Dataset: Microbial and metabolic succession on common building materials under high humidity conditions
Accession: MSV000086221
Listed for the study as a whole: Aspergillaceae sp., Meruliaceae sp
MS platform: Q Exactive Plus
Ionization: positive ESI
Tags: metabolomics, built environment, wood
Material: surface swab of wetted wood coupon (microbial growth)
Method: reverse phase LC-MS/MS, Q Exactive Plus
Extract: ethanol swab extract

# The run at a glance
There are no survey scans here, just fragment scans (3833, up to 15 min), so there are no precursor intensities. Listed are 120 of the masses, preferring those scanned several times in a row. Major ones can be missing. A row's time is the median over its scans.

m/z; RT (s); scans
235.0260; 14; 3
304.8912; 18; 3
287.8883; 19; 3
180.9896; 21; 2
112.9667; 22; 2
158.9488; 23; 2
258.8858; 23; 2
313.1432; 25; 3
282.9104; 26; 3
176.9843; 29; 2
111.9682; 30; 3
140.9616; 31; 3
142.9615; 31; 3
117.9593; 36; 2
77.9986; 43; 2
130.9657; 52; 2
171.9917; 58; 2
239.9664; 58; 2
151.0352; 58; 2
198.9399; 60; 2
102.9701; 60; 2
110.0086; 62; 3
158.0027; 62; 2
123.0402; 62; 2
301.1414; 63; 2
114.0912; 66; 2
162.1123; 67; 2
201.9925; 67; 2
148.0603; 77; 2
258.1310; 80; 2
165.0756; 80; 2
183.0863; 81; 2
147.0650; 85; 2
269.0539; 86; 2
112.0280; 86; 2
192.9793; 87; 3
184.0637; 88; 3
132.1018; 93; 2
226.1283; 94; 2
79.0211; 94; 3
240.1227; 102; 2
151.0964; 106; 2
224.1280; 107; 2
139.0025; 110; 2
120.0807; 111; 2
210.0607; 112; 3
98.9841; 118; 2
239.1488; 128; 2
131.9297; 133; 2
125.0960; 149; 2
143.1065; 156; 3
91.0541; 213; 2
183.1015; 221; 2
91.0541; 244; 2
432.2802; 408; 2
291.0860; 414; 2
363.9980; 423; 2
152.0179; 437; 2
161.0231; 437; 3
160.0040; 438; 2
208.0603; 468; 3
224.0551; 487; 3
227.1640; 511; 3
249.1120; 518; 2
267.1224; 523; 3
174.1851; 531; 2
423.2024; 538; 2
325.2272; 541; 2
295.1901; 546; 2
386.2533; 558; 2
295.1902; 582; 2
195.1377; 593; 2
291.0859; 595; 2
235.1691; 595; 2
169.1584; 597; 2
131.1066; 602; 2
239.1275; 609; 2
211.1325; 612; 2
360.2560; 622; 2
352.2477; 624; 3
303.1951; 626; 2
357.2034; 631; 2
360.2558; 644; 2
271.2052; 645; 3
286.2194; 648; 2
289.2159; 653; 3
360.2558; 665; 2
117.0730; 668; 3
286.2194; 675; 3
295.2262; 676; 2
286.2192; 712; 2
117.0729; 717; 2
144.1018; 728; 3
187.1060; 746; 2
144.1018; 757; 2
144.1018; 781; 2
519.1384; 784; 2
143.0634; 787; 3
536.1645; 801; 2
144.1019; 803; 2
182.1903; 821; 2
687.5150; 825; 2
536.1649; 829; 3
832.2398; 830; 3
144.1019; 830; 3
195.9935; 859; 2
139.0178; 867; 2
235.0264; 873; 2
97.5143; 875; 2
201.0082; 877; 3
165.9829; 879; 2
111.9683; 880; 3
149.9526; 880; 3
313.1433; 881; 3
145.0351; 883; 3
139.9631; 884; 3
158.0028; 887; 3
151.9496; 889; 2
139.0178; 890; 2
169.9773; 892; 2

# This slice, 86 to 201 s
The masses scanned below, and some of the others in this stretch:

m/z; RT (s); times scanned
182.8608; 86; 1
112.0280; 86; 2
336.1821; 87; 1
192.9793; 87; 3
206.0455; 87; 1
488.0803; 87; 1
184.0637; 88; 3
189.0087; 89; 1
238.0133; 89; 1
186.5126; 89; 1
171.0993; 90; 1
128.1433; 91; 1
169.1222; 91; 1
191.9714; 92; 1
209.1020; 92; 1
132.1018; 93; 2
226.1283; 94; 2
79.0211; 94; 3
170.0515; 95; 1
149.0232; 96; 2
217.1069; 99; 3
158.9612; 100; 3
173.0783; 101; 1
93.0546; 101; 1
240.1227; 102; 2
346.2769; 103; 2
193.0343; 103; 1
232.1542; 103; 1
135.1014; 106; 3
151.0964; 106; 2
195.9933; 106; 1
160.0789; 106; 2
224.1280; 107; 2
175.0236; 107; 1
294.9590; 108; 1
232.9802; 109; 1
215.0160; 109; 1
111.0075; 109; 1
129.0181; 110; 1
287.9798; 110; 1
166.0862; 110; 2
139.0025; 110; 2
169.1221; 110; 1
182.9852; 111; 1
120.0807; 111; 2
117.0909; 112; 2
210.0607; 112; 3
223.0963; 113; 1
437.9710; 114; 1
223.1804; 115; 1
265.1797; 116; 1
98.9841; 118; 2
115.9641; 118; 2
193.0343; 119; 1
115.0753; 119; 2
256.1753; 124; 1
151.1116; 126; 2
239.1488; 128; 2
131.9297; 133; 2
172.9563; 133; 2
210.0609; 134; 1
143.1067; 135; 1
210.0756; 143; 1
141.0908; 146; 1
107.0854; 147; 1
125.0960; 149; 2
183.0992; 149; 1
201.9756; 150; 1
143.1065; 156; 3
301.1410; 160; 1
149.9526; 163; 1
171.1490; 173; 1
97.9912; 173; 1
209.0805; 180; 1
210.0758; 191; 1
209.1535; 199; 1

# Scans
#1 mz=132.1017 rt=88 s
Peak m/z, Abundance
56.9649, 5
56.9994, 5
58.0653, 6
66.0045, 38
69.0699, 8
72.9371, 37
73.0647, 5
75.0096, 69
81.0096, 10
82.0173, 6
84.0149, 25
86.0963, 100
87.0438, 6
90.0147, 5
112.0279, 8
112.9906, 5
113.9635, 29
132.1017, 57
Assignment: Precursor loses CH2O2 to 86.0963. Likely formula C6H13NO2 ([M+H]+, ion C6H14NO2+). Much of the strong signal is not assigned to this ion.

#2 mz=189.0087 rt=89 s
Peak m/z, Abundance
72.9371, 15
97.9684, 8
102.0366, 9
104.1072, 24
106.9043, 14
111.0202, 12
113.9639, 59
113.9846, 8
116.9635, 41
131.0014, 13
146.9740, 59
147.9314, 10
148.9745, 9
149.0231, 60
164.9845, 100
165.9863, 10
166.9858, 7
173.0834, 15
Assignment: Reads as inorganic or metal-containing ion. Confidence 0.65.

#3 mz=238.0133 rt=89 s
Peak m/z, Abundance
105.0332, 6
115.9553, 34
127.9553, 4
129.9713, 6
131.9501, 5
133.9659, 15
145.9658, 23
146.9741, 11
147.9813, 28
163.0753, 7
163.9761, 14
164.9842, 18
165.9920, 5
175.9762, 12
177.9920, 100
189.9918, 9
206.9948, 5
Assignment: Reads as inorganic or metal-containing ion. Confidence 0.80.

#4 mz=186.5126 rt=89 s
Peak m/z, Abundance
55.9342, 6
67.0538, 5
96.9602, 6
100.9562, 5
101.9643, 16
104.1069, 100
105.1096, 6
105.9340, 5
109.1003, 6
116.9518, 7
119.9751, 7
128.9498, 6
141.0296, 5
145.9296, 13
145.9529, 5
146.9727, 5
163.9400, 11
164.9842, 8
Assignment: No formula scored well. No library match.

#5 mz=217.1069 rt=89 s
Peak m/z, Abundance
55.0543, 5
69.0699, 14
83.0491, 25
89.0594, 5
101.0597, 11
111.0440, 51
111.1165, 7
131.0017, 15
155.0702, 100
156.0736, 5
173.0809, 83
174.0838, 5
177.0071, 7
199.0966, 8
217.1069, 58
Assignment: [M+H]+ of C10H16O5; best candidate, uncertain: Lactone G (AA-DEG), O=C1CCCCC(=O)OCCOCCO1. Confidence 0.61.
Structure candidates for C10H16O5 [M+H]+, most likely first: Lactone G (AA-DEG), O=C1CCCCC(=O)OCCOCCO1 61% | none of these 39%

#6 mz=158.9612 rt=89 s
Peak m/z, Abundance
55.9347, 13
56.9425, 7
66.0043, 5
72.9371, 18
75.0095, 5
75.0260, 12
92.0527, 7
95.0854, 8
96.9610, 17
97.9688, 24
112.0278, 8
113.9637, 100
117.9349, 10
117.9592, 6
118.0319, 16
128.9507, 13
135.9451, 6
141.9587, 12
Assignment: Reads as inorganic or metal-containing ion. Confidence 0.80.

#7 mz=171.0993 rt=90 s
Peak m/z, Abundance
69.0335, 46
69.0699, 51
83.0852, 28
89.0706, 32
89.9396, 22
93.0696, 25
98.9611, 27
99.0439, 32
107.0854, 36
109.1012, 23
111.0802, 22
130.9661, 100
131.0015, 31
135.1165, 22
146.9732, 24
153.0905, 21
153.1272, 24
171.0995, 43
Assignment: Ion formula probably C7H16NaO3+. Another ion of the same compound would help confirm this. Much of the strong signal is not assigned to this ion.

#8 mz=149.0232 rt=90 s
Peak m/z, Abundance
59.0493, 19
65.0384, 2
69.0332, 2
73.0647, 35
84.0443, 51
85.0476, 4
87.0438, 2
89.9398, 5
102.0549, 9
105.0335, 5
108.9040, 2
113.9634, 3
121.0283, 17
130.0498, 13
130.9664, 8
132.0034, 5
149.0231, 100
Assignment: Precursor loses CO to 121.0283. Ion formula probably C8H5O3+. Possibly formed in the source.

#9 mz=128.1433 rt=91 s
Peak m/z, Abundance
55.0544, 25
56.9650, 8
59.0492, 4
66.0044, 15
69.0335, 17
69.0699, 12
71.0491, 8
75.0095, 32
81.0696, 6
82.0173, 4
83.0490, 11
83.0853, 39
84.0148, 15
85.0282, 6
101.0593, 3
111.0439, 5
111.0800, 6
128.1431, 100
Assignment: Precursor loses C2H7N to 83.0853, C3H9N to 69.0699. Composition C8H18N+; not identified further.

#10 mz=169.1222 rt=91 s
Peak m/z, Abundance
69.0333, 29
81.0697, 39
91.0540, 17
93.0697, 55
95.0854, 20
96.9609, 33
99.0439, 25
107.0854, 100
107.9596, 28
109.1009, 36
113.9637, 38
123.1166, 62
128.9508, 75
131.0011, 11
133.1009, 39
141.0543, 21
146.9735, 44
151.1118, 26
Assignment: Precursor loses H2O to 151.1118, 2 H2O to 133.1009, CH2O2 to 123.1166, C2H4O2 to 109.1009. Likely formula C10H16O2 ([M+H]+, ion C10H17O2+). Confidence 0.89.

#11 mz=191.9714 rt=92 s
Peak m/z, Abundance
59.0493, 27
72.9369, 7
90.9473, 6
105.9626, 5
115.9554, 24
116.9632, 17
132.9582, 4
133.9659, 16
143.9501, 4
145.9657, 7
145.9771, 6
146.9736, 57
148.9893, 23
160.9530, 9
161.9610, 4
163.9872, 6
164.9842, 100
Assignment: Reads as inorganic or metal-containing ion. Confidence 0.80.

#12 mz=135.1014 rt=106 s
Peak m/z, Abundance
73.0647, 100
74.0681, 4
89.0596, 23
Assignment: Precursor loses C2H6O to 89.0596. [M+H]+ of C6H14O3, probably 2-(2-Ethoxyethoxy)ethanol, CCOCCOCCO. Confidence 0.80. Class: Organooxygen compounds.
Structure candidates for C6H14O3 [M+H]+, most likely first: 2-(2-Ethoxyethoxy)ethanol, CCOCCOCCO 80% | none of these 20%

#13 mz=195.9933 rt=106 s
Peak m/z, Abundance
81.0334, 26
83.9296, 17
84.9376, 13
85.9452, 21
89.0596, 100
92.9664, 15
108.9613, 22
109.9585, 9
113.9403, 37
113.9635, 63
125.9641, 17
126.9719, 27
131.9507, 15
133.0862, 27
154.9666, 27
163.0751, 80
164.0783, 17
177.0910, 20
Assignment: Reads as metal adduct ion. Confidence 0.69.

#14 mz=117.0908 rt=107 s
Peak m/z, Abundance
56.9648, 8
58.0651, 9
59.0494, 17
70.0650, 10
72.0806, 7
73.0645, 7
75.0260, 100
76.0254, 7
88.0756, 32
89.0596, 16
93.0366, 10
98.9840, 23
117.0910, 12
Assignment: Precursor loses C2H4 to 89.0596. Ion formula probably C6H13O2+. Much of the strong signal is not assigned to this ion.

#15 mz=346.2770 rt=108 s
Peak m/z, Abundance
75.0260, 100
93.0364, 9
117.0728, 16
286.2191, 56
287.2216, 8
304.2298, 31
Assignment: Precursor loses C3H6 to 304.2298. Ranked ion formulas (unconfirmed): C19H40NO2S+ 0.75. The first would be C19H39NO2S as [M+H]+. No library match.

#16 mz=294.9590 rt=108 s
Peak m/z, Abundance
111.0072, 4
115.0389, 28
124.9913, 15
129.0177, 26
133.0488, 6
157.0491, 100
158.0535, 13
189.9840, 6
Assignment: Ranked ion formulas (unconfirmed): C10H9Cl2O4S+ 0.15. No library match.

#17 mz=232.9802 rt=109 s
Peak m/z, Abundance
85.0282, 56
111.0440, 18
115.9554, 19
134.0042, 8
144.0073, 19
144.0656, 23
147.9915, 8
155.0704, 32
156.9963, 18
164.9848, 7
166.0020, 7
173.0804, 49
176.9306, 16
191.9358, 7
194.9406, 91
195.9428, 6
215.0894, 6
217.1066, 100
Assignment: No formula scored well. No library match.

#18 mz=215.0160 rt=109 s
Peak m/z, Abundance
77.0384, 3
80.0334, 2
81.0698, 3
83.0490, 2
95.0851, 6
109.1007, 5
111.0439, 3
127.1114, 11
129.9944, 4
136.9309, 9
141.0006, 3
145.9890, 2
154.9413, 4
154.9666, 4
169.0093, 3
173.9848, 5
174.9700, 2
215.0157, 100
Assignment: Precursor loses CH2O2 to 169.0093. Composition C6H8NaO7+; not identified further. Another ion of the same compound would help confirm this.

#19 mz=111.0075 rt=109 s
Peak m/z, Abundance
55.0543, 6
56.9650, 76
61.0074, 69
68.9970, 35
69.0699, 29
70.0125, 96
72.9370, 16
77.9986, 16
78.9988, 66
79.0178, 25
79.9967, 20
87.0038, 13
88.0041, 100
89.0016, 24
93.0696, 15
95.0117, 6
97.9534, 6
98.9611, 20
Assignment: Precursor loses C2H2O to 68.9970. Composition C5H3O3+; not identified further. Possibly formed in the source. Much of the strong signal is not assigned to this ion.

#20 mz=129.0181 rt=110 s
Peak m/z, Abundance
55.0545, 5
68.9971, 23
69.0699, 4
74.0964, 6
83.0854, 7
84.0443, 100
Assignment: Precursor loses C2H4O2 to 68.9971. Ion formula probably C5H5O4+. Much of the strong signal is not assigned to this ion.

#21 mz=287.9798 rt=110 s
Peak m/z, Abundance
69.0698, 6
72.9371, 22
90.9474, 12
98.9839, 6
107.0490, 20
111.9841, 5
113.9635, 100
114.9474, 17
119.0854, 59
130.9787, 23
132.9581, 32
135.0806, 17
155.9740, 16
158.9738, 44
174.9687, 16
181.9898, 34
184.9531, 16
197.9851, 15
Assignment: Reads as inorganic or metal-containing ion. Confidence 0.80.

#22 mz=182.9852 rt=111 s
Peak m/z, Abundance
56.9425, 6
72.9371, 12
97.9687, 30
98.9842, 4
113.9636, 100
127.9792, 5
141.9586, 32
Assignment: Reads as inorganic or metal-containing ion. Confidence 0.80.

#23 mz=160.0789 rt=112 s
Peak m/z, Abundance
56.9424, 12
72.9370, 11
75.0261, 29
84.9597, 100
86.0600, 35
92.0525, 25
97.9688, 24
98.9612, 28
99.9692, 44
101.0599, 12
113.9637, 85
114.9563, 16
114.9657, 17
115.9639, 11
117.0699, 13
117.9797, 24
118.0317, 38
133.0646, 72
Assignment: Precursor loses C3H6 to 118.0317. Ion formula probably C7H14NOS+. A better scan would help confirm this. Much of the strong signal is not assigned to this ion.

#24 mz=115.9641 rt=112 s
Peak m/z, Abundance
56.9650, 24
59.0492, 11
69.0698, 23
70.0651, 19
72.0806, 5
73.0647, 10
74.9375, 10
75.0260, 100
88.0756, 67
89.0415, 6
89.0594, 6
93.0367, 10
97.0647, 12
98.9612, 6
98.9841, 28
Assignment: No formula scored well. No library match.

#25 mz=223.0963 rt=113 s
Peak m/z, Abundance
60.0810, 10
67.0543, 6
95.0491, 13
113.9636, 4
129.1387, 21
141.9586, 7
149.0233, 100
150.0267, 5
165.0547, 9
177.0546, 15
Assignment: Precursor loses C2H6O to 177.0546. [M+H]+ of C12H14O4, probably Diethyl phthalate, CCOC(=O)c1ccccc1C(=O)OCC. Confidence 0.77. Class: Benzene and substituted derivatives.
Structure candidates for C12H14O4 [M+H]+, most likely first: Diethyl phthalate, CCOC(=O)c1ccccc1C(=O)OCC 77% | none of these 23%

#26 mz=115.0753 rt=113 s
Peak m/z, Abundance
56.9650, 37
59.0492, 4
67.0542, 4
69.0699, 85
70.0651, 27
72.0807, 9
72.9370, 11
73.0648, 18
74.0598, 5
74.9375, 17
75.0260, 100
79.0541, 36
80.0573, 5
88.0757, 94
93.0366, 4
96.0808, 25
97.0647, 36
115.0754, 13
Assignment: Precursor loses H2O to 97.0647, 2 H2O to 79.0541, C2H2O to 73.0648, CH2O2 to 69.0699. Small ions: 97.0647 C6H9O+, 73.0648 C4H9O+, 70.0651 C4H8N+, 69.0699 C5H9+. Often a marker: 70.0651 (proline immonium); isomers are possible. No formula scored well. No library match.

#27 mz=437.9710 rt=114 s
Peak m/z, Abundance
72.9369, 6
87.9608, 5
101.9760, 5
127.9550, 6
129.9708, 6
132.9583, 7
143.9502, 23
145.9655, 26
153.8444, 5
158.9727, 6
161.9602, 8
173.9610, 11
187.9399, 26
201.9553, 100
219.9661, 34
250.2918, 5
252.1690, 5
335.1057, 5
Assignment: Reads as inorganic or metal-containing ion. Confidence 0.80.

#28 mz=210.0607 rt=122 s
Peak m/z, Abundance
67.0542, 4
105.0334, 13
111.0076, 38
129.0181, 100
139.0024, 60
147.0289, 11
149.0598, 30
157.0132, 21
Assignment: [M+NH4]+ of C6H8O7, probably Citric acid, O=C(O)CC(O)(CC(=O)O)C(=O)O. Confidence 0.83. Class: Carboxylic acids and derivatives.
Structure candidates for C6H8O7 [M+NH4]+, most likely first: Citric acid, O=C(O)CC(O)(CC(=O)O)C(=O)O 83% | none of these 17%

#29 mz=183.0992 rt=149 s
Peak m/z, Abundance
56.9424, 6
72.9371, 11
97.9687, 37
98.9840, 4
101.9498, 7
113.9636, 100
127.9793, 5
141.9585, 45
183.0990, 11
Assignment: Ion formula probably C8H16NaO3+. Another ion of the same compound would help confirm this. Much of the strong signal is not assigned to this ion.

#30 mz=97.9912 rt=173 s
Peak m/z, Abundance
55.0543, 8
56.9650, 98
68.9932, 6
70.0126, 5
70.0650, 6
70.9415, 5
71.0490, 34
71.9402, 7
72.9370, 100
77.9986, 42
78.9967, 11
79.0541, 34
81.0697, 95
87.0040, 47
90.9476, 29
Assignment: No formula scored well. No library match.

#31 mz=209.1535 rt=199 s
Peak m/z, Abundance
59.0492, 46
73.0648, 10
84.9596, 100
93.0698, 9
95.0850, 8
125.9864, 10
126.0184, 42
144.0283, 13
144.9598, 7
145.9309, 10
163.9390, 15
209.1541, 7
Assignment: Composition C13H21O2+; not identified further. A better scan would help confirm this. Much of the strong signal is not assigned to this ion.

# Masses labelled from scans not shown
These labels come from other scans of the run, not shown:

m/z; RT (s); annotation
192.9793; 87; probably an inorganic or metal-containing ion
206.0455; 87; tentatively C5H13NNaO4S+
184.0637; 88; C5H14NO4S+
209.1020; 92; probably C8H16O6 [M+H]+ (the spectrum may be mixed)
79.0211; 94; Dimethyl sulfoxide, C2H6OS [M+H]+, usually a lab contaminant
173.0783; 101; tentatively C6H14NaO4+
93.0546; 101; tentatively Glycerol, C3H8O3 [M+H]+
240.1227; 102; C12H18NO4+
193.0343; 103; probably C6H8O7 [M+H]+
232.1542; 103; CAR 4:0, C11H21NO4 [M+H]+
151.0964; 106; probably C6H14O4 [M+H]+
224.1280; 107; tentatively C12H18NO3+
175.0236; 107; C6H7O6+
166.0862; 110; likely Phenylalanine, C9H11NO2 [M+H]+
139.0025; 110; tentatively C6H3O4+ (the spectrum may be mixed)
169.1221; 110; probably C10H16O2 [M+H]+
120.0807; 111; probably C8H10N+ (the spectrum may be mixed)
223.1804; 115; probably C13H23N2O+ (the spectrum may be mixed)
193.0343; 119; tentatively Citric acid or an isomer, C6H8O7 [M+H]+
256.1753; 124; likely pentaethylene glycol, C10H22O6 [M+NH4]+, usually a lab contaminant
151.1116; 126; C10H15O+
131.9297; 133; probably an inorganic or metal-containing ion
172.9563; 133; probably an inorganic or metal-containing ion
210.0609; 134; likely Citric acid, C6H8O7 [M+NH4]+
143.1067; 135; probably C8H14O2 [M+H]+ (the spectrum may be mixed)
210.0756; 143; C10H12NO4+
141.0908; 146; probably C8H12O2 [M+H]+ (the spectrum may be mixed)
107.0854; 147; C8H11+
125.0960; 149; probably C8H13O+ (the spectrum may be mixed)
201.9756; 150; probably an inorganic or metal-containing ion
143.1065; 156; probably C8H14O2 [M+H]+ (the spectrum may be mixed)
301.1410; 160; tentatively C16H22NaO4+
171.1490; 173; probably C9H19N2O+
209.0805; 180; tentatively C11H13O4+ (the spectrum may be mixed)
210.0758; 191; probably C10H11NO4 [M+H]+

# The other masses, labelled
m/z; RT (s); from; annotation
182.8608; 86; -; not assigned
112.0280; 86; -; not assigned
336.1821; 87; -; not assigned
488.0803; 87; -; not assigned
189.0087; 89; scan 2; probably an inorganic or metal-containing ion
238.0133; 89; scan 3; probably an inorganic or metal-containing ion
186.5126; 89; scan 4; not assigned
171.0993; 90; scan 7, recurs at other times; tentatively C7H16NaO3+ (the spectrum may be mixed) (perhaps background, or a peak's tail)
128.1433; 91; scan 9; probably C8H18N+
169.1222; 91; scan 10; probably C10H16O2 [M+H]+
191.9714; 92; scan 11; probably an inorganic or metal-containing ion
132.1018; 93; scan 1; probably C6H13NO2 [M+H]+ (the spectrum may be mixed)
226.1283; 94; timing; probably [M+NH4]+ of the molecule that gives 209.1020 (C8H16O6)
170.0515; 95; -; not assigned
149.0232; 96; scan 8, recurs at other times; tentatively C8H5O3+ (perhaps background, or a peak's tail)
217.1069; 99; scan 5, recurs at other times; tentatively Lactone G (AA-DEG), C10H16O5 [M+H]+, usually a lab contaminant (perhaps background, or a peak's tail)
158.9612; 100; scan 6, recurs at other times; probably an inorganic or metal-containing ion (perhaps background, or a peak's tail)
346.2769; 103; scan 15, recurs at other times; not assigned (perhaps background, or a peak's tail)
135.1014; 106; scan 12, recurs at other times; likely 2-(2-Ethoxyethoxy)ethanol, C6H14O3 [M+H]+, usually a lab contaminant (perhaps background, or a peak's tail)
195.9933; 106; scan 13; probably a metal adduct ion
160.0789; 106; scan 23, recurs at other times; tentatively C7H14NOS+ (the spectrum may be mixed) (perhaps background, or a peak's tail)
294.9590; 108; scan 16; not assigned
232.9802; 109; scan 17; not assigned
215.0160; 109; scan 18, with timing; probably [M+Na]+ of the molecule that gives 210.0607 (likely Citric acid)
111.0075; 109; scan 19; probably C5H3O3+ (the spectrum may be mixed)
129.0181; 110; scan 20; tentatively C5H5O4+ (the spectrum may be mixed)
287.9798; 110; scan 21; probably an inorganic or metal-containing ion
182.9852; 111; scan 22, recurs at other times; probably an inorganic or metal-containing ion (perhaps background, or a peak's tail)
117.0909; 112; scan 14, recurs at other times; tentatively C6H13O2+ (the spectrum may be mixed) (perhaps background, or a peak's tail)
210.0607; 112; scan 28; likely Citric acid, C6H8O7 [M+NH4]+
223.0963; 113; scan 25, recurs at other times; likely Diethyl phthalate, C12H14O4 [M+H]+, usually a lab contaminant (perhaps background, or a peak's tail)
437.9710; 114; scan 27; probably an inorganic or metal-containing ion
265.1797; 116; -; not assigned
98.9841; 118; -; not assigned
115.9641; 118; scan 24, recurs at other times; not assigned (perhaps background, or a peak's tail)
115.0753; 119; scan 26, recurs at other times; not assigned (perhaps background, or a peak's tail)
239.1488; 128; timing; probably [M+H]+ of the molecule that gives 256.1753 (likely pentaethylene glycol), usually a lab contaminant
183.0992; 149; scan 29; tentatively C8H16NaO3+ (the spectrum may be mixed)
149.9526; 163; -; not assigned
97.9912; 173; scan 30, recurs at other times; not assigned (perhaps background, or a peak's tail)
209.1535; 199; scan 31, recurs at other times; probably C13H21O2+ (the spectrum may be mixed) (perhaps background, or a peak's tail)

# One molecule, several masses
- At 92 s, 2 masses probably come from one molecule, C8H16O6: 209.1020 [M+H]+ and 226.1283 [M+NH4]+.
- At 112 s, 2 masses probably come from one molecule, likely Citric acid (C6H8O7): 210.0607 [M+NH4]+ and 215.0160 [M+Na]+.
- At 124 s, 2 masses probably come from one molecule, likely pentaethylene glycol (C10H22O6), usually a lab contaminant: 256.1753 [M+NH4]+ and 239.1488 [M+H]+.